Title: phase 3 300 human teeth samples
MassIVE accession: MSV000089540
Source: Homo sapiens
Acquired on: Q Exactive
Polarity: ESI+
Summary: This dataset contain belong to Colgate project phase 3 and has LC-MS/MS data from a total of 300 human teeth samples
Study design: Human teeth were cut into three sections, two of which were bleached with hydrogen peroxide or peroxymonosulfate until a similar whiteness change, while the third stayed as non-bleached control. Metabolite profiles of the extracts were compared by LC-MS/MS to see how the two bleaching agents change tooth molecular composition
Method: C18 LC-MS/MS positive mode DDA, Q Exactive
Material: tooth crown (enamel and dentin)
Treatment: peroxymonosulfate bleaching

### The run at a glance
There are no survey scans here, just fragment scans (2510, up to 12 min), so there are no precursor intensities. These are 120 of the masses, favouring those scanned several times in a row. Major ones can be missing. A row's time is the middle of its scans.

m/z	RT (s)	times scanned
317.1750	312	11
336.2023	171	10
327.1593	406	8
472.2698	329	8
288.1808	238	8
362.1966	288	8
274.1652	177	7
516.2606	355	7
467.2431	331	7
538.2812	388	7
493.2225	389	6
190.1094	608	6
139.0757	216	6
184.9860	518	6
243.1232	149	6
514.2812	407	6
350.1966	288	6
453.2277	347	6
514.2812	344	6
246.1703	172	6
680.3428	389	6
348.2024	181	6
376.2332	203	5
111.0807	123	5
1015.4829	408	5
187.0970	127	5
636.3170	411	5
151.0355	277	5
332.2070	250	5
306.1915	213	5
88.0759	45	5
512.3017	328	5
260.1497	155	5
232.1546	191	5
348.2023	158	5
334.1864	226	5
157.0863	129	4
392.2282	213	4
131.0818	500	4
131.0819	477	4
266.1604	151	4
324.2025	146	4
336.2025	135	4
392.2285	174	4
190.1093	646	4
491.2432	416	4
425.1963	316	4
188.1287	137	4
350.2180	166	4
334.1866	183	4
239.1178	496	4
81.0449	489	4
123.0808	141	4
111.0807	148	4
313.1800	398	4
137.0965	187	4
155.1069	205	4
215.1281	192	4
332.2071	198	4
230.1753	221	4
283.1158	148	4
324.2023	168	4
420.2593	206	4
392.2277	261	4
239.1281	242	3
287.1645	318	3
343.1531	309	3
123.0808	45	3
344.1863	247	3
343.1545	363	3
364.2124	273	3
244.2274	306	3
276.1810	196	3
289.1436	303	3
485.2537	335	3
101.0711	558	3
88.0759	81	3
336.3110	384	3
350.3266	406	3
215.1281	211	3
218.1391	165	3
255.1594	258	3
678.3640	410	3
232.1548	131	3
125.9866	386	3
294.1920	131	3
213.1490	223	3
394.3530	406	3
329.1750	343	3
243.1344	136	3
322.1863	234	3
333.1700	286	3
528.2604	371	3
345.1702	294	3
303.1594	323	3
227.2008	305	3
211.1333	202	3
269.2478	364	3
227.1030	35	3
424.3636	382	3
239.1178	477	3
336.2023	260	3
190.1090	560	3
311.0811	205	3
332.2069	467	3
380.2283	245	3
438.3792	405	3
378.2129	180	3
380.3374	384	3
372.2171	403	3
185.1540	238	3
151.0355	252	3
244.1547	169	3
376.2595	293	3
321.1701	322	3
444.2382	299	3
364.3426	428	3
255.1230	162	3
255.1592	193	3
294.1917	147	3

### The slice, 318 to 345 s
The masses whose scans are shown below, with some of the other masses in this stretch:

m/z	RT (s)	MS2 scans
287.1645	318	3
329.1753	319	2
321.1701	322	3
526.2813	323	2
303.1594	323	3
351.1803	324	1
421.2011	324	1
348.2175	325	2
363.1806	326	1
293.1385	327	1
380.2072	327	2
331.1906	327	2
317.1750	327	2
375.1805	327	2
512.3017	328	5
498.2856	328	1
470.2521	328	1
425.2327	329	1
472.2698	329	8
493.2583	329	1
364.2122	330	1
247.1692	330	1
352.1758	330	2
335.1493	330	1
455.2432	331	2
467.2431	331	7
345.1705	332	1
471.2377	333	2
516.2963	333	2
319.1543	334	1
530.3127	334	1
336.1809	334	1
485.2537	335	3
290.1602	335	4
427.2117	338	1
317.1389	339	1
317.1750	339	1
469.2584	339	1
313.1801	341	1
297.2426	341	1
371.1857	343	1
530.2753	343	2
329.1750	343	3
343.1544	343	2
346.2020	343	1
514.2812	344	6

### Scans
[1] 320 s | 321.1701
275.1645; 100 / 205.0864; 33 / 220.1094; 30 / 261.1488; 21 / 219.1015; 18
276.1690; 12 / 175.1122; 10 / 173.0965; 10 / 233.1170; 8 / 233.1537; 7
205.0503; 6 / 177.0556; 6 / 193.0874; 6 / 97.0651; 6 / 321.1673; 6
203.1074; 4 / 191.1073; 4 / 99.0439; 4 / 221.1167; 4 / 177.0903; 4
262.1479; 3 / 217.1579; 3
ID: C18H25O5+; most likely C18H24O5 as [M+H]+. No structure assigned. Confidence 0.95.

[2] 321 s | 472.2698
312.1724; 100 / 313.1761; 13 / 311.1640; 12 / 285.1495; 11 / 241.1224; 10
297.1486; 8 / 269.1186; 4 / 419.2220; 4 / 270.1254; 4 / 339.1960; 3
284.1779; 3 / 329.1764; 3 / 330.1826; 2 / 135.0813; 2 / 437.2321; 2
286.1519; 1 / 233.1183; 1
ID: Ion formula probably C27H38NO6+. Confidence 0.88.

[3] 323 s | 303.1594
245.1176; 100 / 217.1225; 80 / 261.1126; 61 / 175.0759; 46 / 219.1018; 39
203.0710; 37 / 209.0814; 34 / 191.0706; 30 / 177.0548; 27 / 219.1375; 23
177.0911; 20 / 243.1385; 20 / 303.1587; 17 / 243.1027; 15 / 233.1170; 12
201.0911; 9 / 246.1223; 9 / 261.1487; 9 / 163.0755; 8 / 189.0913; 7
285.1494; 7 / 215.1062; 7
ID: The ion is C18H23O4+. Confidence 0.98.

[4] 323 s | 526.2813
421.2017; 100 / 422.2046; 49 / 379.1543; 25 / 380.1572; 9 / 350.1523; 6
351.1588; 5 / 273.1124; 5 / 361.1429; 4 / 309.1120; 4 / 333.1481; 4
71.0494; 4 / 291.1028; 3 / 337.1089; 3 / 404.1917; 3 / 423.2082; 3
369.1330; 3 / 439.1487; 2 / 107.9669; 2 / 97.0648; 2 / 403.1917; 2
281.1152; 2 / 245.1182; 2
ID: Ion formula probably C30H40NO7+. This ion alone may not settle the call. Confidence 0.51.

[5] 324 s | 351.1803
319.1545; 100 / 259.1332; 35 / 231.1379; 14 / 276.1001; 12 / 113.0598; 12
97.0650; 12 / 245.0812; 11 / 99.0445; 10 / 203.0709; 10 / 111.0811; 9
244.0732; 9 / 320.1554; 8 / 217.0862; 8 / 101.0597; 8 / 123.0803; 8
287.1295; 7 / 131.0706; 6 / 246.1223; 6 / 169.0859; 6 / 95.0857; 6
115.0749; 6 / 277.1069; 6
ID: Ranked ion formulas (unconfirmed): C19H27O6+, score 0.74. Top candidate: [M+H]+ of C19H26O6. Precursor loses CH4O to 319.1545. Low-mass fragments fit 113.0598 C6H9O2+, 111.0811 C7H11O+, 101.0597 C5H9O2+, 99.0445 C5H7O2+, 97.0650 C6H9O+.

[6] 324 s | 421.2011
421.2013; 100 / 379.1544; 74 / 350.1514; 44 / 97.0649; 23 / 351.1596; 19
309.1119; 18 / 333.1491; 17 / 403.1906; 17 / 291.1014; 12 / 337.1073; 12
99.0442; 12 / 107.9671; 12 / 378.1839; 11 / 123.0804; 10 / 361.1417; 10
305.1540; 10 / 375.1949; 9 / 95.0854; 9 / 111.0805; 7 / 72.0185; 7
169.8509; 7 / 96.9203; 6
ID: Ranked ion formulas (unconfirmed): C26H29O5+, score 0.68; C18H33N2O7S+, score 0.30. Precursor loses H2O to 403.1906, C3H6 to 379.1544. Low-mass fragments fit 111.0805 C7H11O+, 99.0442 C5H7O2+, 97.0649 C6H9O+, 95.0854 C7H11+.

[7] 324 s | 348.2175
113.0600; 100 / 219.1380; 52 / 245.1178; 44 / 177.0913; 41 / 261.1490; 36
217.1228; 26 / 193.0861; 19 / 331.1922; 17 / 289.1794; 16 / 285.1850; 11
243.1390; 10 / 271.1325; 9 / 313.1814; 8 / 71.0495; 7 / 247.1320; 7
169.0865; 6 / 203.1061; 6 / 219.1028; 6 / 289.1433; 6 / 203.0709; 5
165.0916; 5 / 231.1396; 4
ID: C20H30NO4+; most likely C20H26O4 as [M+NH4]+. No structure assigned. Confidence 0.98.

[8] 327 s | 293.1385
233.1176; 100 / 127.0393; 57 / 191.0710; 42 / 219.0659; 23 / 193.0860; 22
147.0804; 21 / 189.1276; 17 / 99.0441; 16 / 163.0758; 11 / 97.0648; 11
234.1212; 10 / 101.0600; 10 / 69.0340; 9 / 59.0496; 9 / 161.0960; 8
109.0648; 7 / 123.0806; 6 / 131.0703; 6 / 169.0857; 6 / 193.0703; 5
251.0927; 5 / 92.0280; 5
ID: Ion formula probably C16H21O5+. Confidence 0.78.

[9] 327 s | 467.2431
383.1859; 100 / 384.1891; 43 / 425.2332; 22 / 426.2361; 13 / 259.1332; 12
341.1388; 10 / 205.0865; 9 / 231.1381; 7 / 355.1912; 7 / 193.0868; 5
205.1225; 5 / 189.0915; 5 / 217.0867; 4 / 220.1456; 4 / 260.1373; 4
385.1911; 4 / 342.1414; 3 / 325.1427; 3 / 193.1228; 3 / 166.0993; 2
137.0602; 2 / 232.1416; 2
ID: Ion formula probably C28H35O6+. Confidence 0.84.

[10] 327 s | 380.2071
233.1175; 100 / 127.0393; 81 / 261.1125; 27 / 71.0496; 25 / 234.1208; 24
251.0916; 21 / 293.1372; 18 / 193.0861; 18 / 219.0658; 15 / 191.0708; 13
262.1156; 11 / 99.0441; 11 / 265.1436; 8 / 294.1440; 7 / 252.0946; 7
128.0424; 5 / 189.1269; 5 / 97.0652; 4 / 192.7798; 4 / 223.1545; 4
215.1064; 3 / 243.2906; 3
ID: C20H30NO6+; most likely C20H26O6 as [M+NH4]+. No structure assigned. Confidence 0.77.

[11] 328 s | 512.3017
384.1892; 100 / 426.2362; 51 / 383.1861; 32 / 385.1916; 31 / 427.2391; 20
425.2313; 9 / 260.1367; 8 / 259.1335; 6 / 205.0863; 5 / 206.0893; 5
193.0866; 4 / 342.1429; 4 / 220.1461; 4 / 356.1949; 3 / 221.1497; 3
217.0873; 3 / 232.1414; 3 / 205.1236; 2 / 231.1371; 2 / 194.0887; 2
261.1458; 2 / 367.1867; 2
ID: Ion formula probably C30H42NO6+. A better scan would help confirm this.

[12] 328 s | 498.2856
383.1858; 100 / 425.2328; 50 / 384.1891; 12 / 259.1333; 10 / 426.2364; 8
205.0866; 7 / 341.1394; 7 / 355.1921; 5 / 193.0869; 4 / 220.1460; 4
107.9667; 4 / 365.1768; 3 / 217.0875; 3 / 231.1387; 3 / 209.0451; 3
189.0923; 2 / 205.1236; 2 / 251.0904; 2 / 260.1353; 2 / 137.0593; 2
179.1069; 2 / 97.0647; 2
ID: Ion formula probably C29H40NO6+. Confidence 0.62.

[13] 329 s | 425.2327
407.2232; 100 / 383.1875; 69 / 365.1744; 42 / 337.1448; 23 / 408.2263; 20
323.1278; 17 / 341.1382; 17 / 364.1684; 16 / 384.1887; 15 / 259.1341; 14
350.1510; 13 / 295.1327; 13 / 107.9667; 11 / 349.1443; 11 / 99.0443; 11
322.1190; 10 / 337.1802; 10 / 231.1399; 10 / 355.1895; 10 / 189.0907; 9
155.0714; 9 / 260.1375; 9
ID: The ion is C26H33O5+. Confidence 0.99.

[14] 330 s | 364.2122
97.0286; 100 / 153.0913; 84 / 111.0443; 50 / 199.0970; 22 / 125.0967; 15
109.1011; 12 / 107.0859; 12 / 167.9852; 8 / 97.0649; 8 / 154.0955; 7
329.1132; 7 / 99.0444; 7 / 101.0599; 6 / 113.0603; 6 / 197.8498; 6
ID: Ion formula probably C20H30NO5+. Confidence 0.89.

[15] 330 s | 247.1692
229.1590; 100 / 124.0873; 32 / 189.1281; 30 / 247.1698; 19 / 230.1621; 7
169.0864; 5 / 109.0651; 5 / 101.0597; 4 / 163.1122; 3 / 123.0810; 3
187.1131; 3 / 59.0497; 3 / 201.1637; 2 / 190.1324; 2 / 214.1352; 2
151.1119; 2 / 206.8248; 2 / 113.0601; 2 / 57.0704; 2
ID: Precursor loses H2O to 229.1590.

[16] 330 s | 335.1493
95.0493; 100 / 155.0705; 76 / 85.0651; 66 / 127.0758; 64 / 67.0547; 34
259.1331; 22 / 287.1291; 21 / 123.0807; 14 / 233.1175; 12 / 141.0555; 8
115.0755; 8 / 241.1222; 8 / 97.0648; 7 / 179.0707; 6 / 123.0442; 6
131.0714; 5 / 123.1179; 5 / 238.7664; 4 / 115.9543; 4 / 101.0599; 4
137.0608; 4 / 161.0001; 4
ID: Ion formula probably C18H23O6+. Confidence 0.55.

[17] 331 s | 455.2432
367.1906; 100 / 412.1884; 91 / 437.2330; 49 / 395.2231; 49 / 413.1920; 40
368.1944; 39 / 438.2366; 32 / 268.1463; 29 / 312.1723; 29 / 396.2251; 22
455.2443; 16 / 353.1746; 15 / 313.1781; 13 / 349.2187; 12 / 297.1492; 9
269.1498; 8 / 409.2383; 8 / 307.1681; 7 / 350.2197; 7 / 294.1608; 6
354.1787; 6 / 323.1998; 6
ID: C27H35O6+; most likely C27H34O6 as [M+H]+. No structure assigned. Confidence 0.86.

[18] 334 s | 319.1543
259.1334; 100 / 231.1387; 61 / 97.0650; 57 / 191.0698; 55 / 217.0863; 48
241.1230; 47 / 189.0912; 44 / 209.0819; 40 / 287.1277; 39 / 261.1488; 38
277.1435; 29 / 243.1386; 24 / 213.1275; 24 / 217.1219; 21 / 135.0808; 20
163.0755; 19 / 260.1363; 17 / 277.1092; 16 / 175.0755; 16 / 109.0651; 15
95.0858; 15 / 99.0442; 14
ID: The ion is C18H23O5+. Possibly formed in the source. Confidence 1.00.

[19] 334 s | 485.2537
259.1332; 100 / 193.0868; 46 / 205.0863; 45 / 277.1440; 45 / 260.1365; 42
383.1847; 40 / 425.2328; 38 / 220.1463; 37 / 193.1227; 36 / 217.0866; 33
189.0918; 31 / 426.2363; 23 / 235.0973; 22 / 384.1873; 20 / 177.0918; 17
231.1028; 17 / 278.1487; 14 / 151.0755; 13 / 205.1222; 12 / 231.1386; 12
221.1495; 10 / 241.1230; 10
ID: C28H37O7+; most likely C28H36O7 as [M+H]+. No structure assigned. Confidence 0.89.
Possible structures for C28H36O7 [M+H]+ (probability):
- 0.39 CCCc1c(OCCCOc2ccc(C(C)=O)c(OC)c2CCC)ccc2c1OC(C(=O)O)CC2
- 0.61 none of these

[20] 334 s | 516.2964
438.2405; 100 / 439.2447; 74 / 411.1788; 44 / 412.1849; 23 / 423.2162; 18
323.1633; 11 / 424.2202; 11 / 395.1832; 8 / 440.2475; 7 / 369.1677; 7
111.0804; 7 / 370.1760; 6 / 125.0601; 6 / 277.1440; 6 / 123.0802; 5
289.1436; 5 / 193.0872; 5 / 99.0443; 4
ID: Ion formula probably C29H42NO7+.

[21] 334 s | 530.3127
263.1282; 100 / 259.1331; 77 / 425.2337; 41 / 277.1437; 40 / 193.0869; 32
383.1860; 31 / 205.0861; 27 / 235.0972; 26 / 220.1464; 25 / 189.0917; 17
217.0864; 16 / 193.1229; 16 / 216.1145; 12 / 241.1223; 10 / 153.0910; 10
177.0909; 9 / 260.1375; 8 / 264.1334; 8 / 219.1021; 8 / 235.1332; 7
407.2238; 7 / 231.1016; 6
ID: C30H44NO7+; most likely C30H40O7 as [M+NH4]+. No structure assigned. Confidence 0.88.

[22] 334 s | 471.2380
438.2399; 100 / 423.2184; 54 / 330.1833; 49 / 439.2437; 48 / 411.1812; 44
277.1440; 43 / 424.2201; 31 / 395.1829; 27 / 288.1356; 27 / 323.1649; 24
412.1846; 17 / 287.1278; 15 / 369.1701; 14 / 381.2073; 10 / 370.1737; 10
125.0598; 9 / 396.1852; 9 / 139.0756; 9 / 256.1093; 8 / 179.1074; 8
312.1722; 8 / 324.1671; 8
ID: Ranked ion formulas (unconfirmed): C27H35O7+, score 0.69. Low-mass fragments fit 125.0598 C7H9O2+.

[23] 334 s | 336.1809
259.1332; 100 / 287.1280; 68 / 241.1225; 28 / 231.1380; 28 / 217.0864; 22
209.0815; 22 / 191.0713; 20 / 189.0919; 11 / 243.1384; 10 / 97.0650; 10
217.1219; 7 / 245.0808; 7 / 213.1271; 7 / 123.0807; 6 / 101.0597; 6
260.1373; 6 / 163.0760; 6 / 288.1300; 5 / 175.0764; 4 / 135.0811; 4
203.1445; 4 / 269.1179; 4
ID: C18H26NO5+; most likely C18H22O5 as [M+NH4]+. No structure assigned. Confidence 0.96.

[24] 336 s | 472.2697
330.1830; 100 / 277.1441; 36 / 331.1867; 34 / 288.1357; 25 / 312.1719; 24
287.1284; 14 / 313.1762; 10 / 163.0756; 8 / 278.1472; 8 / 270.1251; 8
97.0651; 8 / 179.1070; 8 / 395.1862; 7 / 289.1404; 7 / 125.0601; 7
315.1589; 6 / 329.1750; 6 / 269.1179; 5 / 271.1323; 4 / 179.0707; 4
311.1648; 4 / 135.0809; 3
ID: Ion formula probably C27H38NO6+. Confidence 0.59.

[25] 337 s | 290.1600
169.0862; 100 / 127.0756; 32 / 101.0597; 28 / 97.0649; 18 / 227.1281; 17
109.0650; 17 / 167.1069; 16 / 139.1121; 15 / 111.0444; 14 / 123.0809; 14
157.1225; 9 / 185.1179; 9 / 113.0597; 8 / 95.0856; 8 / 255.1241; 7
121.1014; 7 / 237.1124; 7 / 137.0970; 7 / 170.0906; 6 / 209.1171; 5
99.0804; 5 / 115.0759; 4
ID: C13H24NO6+; most likely C13H20O6 as [M+NH4]+. No structure assigned. Confidence 0.90.
Possible structures for C13H20O6 [M+NH4]+ (probability):
- 0.05 6,8-dioxotridecanedioic acid, O=C(O)CCCCC(=O)CC(=O)CCCCC(=O)O
- 0.03 CCC1CC(=O)OC(C)CC(=O)OC(C)CC(=O)O1
- 0.03 CC(C)(CC(=O)CC(=O)CC(C)(C)C(=O)O)C(=O)O (in silico)
- 0.89 none of these

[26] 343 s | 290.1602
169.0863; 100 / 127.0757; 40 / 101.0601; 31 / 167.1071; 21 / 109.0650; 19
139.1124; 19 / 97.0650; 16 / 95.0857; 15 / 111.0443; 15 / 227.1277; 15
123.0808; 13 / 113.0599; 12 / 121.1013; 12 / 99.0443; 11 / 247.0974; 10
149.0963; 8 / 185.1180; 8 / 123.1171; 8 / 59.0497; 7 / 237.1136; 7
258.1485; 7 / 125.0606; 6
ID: C13H24NO6+; most likely C13H20O6 as [M+NH4]+. No structure assigned. Confidence 0.92.

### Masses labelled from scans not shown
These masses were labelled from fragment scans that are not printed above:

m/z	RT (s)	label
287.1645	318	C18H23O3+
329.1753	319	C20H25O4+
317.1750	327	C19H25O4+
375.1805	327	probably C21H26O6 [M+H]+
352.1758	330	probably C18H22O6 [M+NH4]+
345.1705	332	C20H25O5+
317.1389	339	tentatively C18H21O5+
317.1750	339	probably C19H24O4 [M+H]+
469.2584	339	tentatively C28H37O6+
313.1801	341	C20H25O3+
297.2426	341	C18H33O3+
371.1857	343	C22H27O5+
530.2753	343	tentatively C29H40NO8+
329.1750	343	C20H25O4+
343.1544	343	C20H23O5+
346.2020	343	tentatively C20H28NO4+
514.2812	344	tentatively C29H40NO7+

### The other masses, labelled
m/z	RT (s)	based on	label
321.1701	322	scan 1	probably C18H24O5 [M+H]+
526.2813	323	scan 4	tentatively C30H40NO7+
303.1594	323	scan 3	C18H23O4+
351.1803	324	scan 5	unknown
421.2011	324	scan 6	unknown
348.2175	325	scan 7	probably C20H26O4 [M+NH4]+
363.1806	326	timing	probably [M+H]+ of the molecule that gives 380.2072 (C20H26O6)
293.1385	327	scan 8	tentatively C16H21O5+
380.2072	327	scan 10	probably C20H26O6 [M+NH4]+
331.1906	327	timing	probably [M+H]+ of the molecule that gives 348.2175 (C20H26O4)
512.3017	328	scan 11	tentatively C30H42NO6+
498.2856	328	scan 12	tentatively C29H40NO6+
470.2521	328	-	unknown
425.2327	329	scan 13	C26H33O5+
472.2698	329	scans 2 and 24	tentatively C27H38NO6+
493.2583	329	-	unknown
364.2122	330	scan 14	tentatively C20H30NO5+
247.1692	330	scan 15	unknown
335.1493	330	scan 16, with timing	probably [M+H]+ of the molecule that gives 352.1758 (C18H22O6)
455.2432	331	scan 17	probably C27H34O6 [M+H]+
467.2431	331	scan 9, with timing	probably [M+H-H2O]+ of the molecule that gives 485.2537 (C28H36O7)
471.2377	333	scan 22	unknown
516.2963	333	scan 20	tentatively C29H42NO7+
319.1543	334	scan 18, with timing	probably [M+H]+ of the molecule that gives 336.1809 (C18H22O5)
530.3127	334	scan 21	probably C30H40O7 [M+NH4]+
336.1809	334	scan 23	probably C18H22O5 [M+NH4]+
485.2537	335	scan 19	probably C28H36O7 [M+H]+
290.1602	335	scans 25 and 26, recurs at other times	probably C13H20O6 [M+NH4]+ (perhaps background, or a peak's tail)
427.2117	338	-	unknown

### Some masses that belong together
- At 325 s, 2 masses probably come from one molecule, C20H26O4: 348.2175 [M+NH4]+ and 331.1906 [M+H]+.
- At 327 s, 2 masses probably come from one molecule, C20H26O6: 380.2072 [M+NH4]+ and 363.1806 [M+H]+.
- At 330 s, 2 masses probably come from one molecule, C18H22O6: 352.1758 [M+NH4]+ and 335.1493 [M+H]+.
- At 334 s, 2 masses probably come from one molecule, C18H22O5: 336.1809 [M+NH4]+ and 319.1543 [M+H]+.
- At 335 s, 2 masses probably come from one molecule, C28H36O7: 485.2537 [M+H]+ and 467.2431 [M+H-H2O]+.